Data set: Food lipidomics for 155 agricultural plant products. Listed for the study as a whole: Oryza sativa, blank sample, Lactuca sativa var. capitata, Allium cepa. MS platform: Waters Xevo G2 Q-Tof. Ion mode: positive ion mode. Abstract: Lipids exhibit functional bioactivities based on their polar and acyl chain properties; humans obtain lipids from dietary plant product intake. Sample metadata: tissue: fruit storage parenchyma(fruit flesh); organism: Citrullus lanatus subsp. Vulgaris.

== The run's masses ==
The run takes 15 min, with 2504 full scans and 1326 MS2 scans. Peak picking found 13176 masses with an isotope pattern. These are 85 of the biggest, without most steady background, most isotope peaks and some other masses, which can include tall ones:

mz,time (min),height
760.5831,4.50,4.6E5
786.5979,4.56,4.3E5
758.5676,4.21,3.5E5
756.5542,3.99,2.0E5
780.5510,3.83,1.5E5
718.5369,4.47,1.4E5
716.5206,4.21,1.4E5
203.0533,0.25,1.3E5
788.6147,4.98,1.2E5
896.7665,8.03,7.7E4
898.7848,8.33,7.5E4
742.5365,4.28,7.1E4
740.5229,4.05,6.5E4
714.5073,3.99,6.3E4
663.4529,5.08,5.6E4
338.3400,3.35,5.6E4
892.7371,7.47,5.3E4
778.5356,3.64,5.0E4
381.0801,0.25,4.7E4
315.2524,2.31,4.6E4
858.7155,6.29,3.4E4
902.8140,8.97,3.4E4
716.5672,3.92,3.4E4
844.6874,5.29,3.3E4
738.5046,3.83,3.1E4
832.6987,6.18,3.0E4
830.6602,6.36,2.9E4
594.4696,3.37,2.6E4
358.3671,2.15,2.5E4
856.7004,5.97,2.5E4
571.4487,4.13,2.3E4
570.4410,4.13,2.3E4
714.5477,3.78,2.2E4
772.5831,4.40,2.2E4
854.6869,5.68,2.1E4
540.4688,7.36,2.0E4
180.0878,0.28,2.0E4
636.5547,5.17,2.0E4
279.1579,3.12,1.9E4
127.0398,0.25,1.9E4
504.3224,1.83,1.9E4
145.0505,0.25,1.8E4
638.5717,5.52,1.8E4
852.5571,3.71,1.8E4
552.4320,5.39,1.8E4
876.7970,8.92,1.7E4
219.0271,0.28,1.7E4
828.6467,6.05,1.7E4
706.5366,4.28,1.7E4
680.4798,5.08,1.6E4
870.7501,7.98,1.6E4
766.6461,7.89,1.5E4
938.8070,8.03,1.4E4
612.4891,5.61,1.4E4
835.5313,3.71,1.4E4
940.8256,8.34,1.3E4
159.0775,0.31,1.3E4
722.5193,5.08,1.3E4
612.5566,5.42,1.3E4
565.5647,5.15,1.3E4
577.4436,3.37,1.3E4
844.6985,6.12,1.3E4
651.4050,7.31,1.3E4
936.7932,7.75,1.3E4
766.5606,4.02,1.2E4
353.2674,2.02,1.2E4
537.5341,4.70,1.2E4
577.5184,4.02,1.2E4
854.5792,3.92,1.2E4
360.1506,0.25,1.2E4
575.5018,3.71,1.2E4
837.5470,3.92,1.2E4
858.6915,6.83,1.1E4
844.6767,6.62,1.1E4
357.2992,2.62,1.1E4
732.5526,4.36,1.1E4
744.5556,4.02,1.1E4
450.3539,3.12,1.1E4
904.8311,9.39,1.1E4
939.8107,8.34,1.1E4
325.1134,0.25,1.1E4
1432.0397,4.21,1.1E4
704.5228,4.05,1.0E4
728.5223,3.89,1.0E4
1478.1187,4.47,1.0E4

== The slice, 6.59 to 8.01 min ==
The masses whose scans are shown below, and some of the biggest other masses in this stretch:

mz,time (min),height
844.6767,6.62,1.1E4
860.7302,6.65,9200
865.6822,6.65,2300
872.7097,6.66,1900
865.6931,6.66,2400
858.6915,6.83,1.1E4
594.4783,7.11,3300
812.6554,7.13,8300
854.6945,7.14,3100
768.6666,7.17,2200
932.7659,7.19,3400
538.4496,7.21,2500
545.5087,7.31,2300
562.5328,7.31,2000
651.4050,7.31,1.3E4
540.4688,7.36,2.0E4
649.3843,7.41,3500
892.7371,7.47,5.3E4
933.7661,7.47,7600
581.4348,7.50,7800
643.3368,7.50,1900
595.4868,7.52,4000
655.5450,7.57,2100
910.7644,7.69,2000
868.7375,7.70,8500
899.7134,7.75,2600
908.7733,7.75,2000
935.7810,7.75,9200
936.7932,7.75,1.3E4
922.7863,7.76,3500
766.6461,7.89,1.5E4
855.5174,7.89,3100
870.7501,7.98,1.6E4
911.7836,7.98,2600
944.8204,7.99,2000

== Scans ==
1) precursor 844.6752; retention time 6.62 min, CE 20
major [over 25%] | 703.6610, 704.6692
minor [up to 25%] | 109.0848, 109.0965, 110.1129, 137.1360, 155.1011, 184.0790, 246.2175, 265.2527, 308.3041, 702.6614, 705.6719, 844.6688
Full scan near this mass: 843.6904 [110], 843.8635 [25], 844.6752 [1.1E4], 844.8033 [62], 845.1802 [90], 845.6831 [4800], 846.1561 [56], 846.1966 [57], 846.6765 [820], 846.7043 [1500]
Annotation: Fragments are those of a phosphatidylethanolamine. Mass fits PE 43:1, C48H94NO8P, as [M+H]+.
Assigned peaks: 704.6692 C42H91NO4P+ loss of C6H4O4 | 703.6610 C46H87O4+ loss of C2H8NO4P | 265.2527 C18H33O+

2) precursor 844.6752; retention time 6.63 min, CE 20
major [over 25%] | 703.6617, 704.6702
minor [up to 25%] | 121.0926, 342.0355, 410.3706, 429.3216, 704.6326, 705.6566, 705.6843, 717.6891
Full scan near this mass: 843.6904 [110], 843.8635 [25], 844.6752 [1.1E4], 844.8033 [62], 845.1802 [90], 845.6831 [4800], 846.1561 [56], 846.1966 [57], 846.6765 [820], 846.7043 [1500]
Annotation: [M+H]+ of PE 43:1, C48H94NO8P (rule-based lipid annotation).
Assigned peaks: 705.6566 C42H90O5P+ loss of C6H5NO3 | 704.6702 C42H91NO4P+ loss of C6H4O4 | 703.6617 C46H87O4+ loss of C2H8NO4P

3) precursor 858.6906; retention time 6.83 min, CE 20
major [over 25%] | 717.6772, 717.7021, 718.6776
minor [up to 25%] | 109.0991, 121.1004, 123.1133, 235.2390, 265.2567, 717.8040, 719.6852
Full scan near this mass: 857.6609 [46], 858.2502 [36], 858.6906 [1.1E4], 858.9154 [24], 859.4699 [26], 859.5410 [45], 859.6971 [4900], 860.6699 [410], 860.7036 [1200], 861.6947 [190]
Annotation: Level 3: PE 44:1 | C49H96NO8P | [M+H]+.
Assigned peaks: 717.6772 C47H89O4+ loss of C2H8NO4P

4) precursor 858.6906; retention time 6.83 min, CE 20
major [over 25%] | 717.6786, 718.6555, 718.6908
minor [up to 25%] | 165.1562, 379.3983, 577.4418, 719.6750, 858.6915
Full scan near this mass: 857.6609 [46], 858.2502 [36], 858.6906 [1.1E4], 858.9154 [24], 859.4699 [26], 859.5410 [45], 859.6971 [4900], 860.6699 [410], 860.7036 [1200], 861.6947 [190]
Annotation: Level 3: PE 44:1 | C49H96NO8P | [M+H]+.
Assigned peaks: 858.6915 C49H97NO8P+ precursor | 718.6908 C43H93NO4P+ loss of C6H4O4 | 717.6786 C47H89O4+ loss of C2H8NO4P

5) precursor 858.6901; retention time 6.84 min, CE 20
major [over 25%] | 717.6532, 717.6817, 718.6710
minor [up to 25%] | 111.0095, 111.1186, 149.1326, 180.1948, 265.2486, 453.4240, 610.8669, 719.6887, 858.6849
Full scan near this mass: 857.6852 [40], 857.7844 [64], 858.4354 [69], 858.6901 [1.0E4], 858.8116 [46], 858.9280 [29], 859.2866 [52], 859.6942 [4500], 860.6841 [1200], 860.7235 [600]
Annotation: Lipid: PE 44:1 (C49H96NO8P, [M+H]+).
Assigned peaks: 858.6849 C49H97NO8P+ precursor | 718.6710 C46H88NO4+ loss of C3H9O4P | 717.6817 C47H89O4+ loss of C2H8NO4P | 149.1326 C11H17+

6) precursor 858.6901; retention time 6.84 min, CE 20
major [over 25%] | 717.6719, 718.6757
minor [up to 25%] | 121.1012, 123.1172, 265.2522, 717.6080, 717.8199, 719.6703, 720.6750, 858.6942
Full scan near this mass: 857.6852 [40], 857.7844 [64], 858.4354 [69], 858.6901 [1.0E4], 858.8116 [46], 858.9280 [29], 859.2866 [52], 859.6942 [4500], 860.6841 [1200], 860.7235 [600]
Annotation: [M+H]+ of PE 44:1, C49H96NO8P (rule-based lipid annotation). Only the total of carbons and double bonds is known.
Assigned peaks: 858.6942 C49H97NO8P+ precursor | 719.6703 C43H92O5P+ loss of C6H5NO3 | 717.6719 C47H89O4+ loss of C2H8NO4P

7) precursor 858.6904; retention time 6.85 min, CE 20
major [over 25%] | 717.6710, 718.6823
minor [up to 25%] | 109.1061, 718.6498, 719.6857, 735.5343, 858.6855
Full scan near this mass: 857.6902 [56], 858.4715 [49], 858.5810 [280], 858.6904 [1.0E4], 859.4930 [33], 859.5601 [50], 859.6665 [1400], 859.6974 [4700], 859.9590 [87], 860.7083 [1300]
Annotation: Level 3: PE 44:1 | C49H96NO8P | [M+H]+. Sum composition; the individual chains are not resolved.
Assigned peaks: 858.6855 C49H97NO8P+ precursor | 718.6823 C43H93NO4P+ loss of C6H4O4

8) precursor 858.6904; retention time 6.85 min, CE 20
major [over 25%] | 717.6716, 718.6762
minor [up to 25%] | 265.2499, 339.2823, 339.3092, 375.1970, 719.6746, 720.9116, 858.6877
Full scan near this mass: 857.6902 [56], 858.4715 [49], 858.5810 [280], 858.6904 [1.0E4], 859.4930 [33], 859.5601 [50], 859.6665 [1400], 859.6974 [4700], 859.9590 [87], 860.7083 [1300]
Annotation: Level 3: PE 44:1 | C49H96NO8P | [M+H]+.
Assigned peaks: 858.6877 C49H97NO8P+ precursor | 719.6746 C43H92O5P+ loss of C6H5NO3 | 717.6716 C47H89O4+ loss of C2H8NO4P | 265.2499 C18H33O+

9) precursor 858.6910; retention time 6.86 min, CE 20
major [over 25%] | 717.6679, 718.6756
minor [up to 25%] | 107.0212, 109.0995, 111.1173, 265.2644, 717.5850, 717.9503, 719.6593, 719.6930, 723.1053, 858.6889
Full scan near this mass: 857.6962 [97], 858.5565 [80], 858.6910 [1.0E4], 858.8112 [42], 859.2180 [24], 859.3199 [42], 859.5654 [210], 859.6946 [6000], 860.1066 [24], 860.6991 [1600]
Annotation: Fragments are those of a phosphatidylethanolamine. Mass fits PE 44:1, C49H96NO8P, as [M+H]+.
Assigned peaks: 858.6889 C49H97NO8P+ precursor | 719.6593 C46H87O5+ loss of C3H10NO3P | 109.0995 C8H13+

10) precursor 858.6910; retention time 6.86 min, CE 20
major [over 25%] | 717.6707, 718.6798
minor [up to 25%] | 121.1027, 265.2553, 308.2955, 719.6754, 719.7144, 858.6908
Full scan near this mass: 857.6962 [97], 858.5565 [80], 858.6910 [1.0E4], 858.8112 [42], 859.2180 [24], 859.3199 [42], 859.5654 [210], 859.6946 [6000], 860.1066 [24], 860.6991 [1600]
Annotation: phosphatidylethanolamine; PE 44:1; C49H96NO8P; [M+H]+.
Assigned peaks: 858.6908 C49H97NO8P+ precursor | 718.6798 C43H93NO4P+ loss of C6H4O4 | 308.2955 C20H38NO+

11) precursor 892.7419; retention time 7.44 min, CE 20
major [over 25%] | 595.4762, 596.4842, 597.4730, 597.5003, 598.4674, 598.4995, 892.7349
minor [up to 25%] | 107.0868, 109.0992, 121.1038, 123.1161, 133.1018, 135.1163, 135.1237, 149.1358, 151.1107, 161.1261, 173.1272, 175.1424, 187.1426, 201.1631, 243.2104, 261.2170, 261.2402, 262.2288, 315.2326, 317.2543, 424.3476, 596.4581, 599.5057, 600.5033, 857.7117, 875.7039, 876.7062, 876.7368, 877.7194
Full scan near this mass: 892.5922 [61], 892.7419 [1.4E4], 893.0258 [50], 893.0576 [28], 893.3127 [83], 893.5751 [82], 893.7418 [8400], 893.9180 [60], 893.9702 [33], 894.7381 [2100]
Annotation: Composition C57H98NO6+; not identified further. Confidence 0.96.
Assigned peaks: 892.7349 C57H98NO6+ precursor | 875.7039 C57H95O6+ loss of NH3 | 598.4995 C35H68NO6+ | 596.4842 C35H66NO6+ | 595.4762 C39H63O4+ | 315.2326 C21H31O2+ | 261.2402 C15H33O3+ | 243.2104 C18H27+ | 201.1631 C15H21+ | 151.1107 C10H15O+ | 135.1163 C10H15+ | 133.1018 C10H13+ | 123.1161 C9H15+ | 107.0868 C8H11+

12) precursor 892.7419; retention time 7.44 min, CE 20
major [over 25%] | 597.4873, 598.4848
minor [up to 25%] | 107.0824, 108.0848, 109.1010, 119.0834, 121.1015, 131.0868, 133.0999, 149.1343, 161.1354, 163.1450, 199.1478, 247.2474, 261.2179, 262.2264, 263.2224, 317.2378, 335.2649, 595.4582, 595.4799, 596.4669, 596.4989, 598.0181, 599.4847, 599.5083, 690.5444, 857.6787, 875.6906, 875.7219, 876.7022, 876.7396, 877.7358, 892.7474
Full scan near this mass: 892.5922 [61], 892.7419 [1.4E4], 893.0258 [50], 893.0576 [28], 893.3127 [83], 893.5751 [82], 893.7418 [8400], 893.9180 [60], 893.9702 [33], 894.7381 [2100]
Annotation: Composition C57H98NO6+; not identified further. Confidence 0.99. Class: Glycerolipids.
Assigned peaks: 892.7474 C57H98NO6+ precursor | 876.7022 C56H94NO6+ loss of CH4 | 875.7219 C57H95O6+ loss of NH3 | 599.5083 C39H67O4+ | 598.4848 C38H64NO4+ | 597.4873 C39H65O4+ | 596.4669 C38H62NO4+ | 149.1343 C11H17+ | 133.0999 C10H13+ | 121.1015 C9H13+ | 109.1010 C8H13+

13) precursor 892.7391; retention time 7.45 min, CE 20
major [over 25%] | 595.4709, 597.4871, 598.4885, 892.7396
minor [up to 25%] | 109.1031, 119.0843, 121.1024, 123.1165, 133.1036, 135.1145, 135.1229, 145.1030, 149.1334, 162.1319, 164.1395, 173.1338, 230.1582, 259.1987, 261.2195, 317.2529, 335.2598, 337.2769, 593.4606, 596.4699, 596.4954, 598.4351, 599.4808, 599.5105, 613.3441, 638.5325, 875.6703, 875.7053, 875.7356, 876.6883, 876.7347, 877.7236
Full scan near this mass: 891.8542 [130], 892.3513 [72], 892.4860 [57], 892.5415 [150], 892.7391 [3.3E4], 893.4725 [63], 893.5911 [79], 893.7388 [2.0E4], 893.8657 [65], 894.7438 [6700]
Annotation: Composition C57H98NO6+; not identified further. Confidence 0.99. Class: Glycerolipids.
Assigned peaks: 892.7396 C57H98NO6+ precursor | 875.7053 C57H95O6+ loss of NH3 | 638.5325 C38H72NO6+ | 597.4871 C39H65O4+ | 596.4699 C38H62NO4+ | 595.4709 C39H63O4+ | 335.2598 C21H35O3+ | 261.2195 C18H29O+ | 173.1338 C13H17+ | 121.1024 C9H13+

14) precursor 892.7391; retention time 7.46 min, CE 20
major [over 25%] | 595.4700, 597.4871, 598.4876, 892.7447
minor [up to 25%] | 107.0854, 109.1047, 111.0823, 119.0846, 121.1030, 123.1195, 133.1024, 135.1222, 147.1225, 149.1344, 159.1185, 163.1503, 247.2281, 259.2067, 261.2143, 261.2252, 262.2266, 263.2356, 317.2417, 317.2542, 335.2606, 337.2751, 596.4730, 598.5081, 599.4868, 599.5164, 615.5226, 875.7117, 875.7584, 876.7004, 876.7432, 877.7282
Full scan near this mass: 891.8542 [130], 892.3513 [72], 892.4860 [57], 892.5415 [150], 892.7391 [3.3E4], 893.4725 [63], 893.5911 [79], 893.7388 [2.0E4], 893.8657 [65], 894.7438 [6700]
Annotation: Composition C57H98NO6+; not identified further. Confidence 0.99.
Assigned peaks: 892.7447 C57H98NO6+ precursor | 876.7004 C56H94NO6+ loss of CH4 | 875.7117 C57H95O6+ loss of NH3 | 598.5081 C35H68NO6+ | 597.4871 C39H65O4+ | 595.4700 C39H63O4+ | 159.1185 C12H15+ | 133.1024 C10H13+ | 121.1030 C9H13+ | 119.0846 C9H11+

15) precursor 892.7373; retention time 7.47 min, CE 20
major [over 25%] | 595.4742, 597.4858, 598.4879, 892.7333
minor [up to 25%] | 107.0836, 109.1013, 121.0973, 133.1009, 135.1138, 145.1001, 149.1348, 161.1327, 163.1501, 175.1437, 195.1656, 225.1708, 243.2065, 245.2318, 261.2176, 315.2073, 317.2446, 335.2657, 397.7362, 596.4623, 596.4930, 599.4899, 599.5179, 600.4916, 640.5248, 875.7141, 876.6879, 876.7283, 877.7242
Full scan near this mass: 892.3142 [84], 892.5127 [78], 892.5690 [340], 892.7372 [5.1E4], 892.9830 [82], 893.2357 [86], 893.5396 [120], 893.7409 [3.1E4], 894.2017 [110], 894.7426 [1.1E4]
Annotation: Composition C57H98NO6+; not identified further. Confidence 0.99.
Assigned peaks: 892.7333 C57H98NO6+ precursor | 875.7141 C57H95O6+ loss of NH3 | 597.4858 C39H65O4+ | 596.4930 C35H66NO6+ | 596.4623 C38H62NO4+ | 595.4742 C39H63O4+ | 317.2446 C21H33O2+ | 161.1327 C12H17+ | 109.1013 C8H13+

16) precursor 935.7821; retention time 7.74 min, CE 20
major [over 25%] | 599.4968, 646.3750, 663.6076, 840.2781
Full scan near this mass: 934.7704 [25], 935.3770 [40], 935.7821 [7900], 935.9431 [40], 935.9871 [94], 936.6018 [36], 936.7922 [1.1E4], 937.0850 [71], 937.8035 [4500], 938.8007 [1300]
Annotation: Composition C59H103N2O6+; not identified further. This ion alone may not settle the call. Confidence 0.93.

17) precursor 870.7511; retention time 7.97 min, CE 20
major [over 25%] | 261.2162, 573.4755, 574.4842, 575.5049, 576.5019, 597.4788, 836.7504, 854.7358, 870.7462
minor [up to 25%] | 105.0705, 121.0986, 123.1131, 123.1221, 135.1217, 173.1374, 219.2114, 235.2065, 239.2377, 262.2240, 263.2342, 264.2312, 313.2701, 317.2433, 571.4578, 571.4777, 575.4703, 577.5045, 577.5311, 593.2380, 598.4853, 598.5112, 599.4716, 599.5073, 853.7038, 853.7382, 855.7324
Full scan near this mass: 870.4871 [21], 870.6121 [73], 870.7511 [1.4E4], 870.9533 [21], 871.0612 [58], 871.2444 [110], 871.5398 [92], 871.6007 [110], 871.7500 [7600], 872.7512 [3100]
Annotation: Composition C55H100NO6+; not identified further. Confidence 0.97.
Assigned peaks: 870.7462 C55H100NO6+ precursor | 599.5073 C39H67O4+ | 599.4716 C38H63O5+ | 598.4853 C38H64NO4+ | 577.5311 C41H69O+ | 576.5019 C36H66NO4+ | 575.5049 C37H67O4+ | 575.4703 C36H63O5+ | 574.4842 C36H64NO4+ | 571.4777 C37H63O4+ | 264.2312 C17H30NO+ | 263.2342 C18H31O+ | 239.2377 C16H31O+ | 235.2065 C16H27O+ | 219.2114 C16H27+ | 105.0705 C8H9+

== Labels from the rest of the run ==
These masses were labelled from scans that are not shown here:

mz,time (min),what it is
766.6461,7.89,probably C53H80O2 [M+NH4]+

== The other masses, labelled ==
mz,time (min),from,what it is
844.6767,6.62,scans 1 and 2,"PE 43:1, C48H94NO8P [M+H]+"
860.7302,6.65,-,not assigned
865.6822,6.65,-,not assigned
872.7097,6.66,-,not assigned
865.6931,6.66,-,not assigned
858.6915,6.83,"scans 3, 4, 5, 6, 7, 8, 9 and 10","PE 44:1, C49H96NO8P [M+H]+"
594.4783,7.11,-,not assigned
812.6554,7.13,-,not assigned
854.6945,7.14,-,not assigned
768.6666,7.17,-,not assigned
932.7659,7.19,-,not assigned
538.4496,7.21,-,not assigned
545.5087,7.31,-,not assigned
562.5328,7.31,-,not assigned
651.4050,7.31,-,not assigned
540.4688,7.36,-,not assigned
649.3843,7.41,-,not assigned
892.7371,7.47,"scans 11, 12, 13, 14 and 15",C57H98NO6+
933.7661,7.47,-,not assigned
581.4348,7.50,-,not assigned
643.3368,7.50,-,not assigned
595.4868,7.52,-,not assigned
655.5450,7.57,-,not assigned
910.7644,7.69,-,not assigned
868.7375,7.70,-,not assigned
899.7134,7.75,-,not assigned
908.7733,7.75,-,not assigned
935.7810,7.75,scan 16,probably C59H103N2O6+
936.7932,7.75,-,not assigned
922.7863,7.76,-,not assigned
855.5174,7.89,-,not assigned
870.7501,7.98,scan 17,C55H100NO6+
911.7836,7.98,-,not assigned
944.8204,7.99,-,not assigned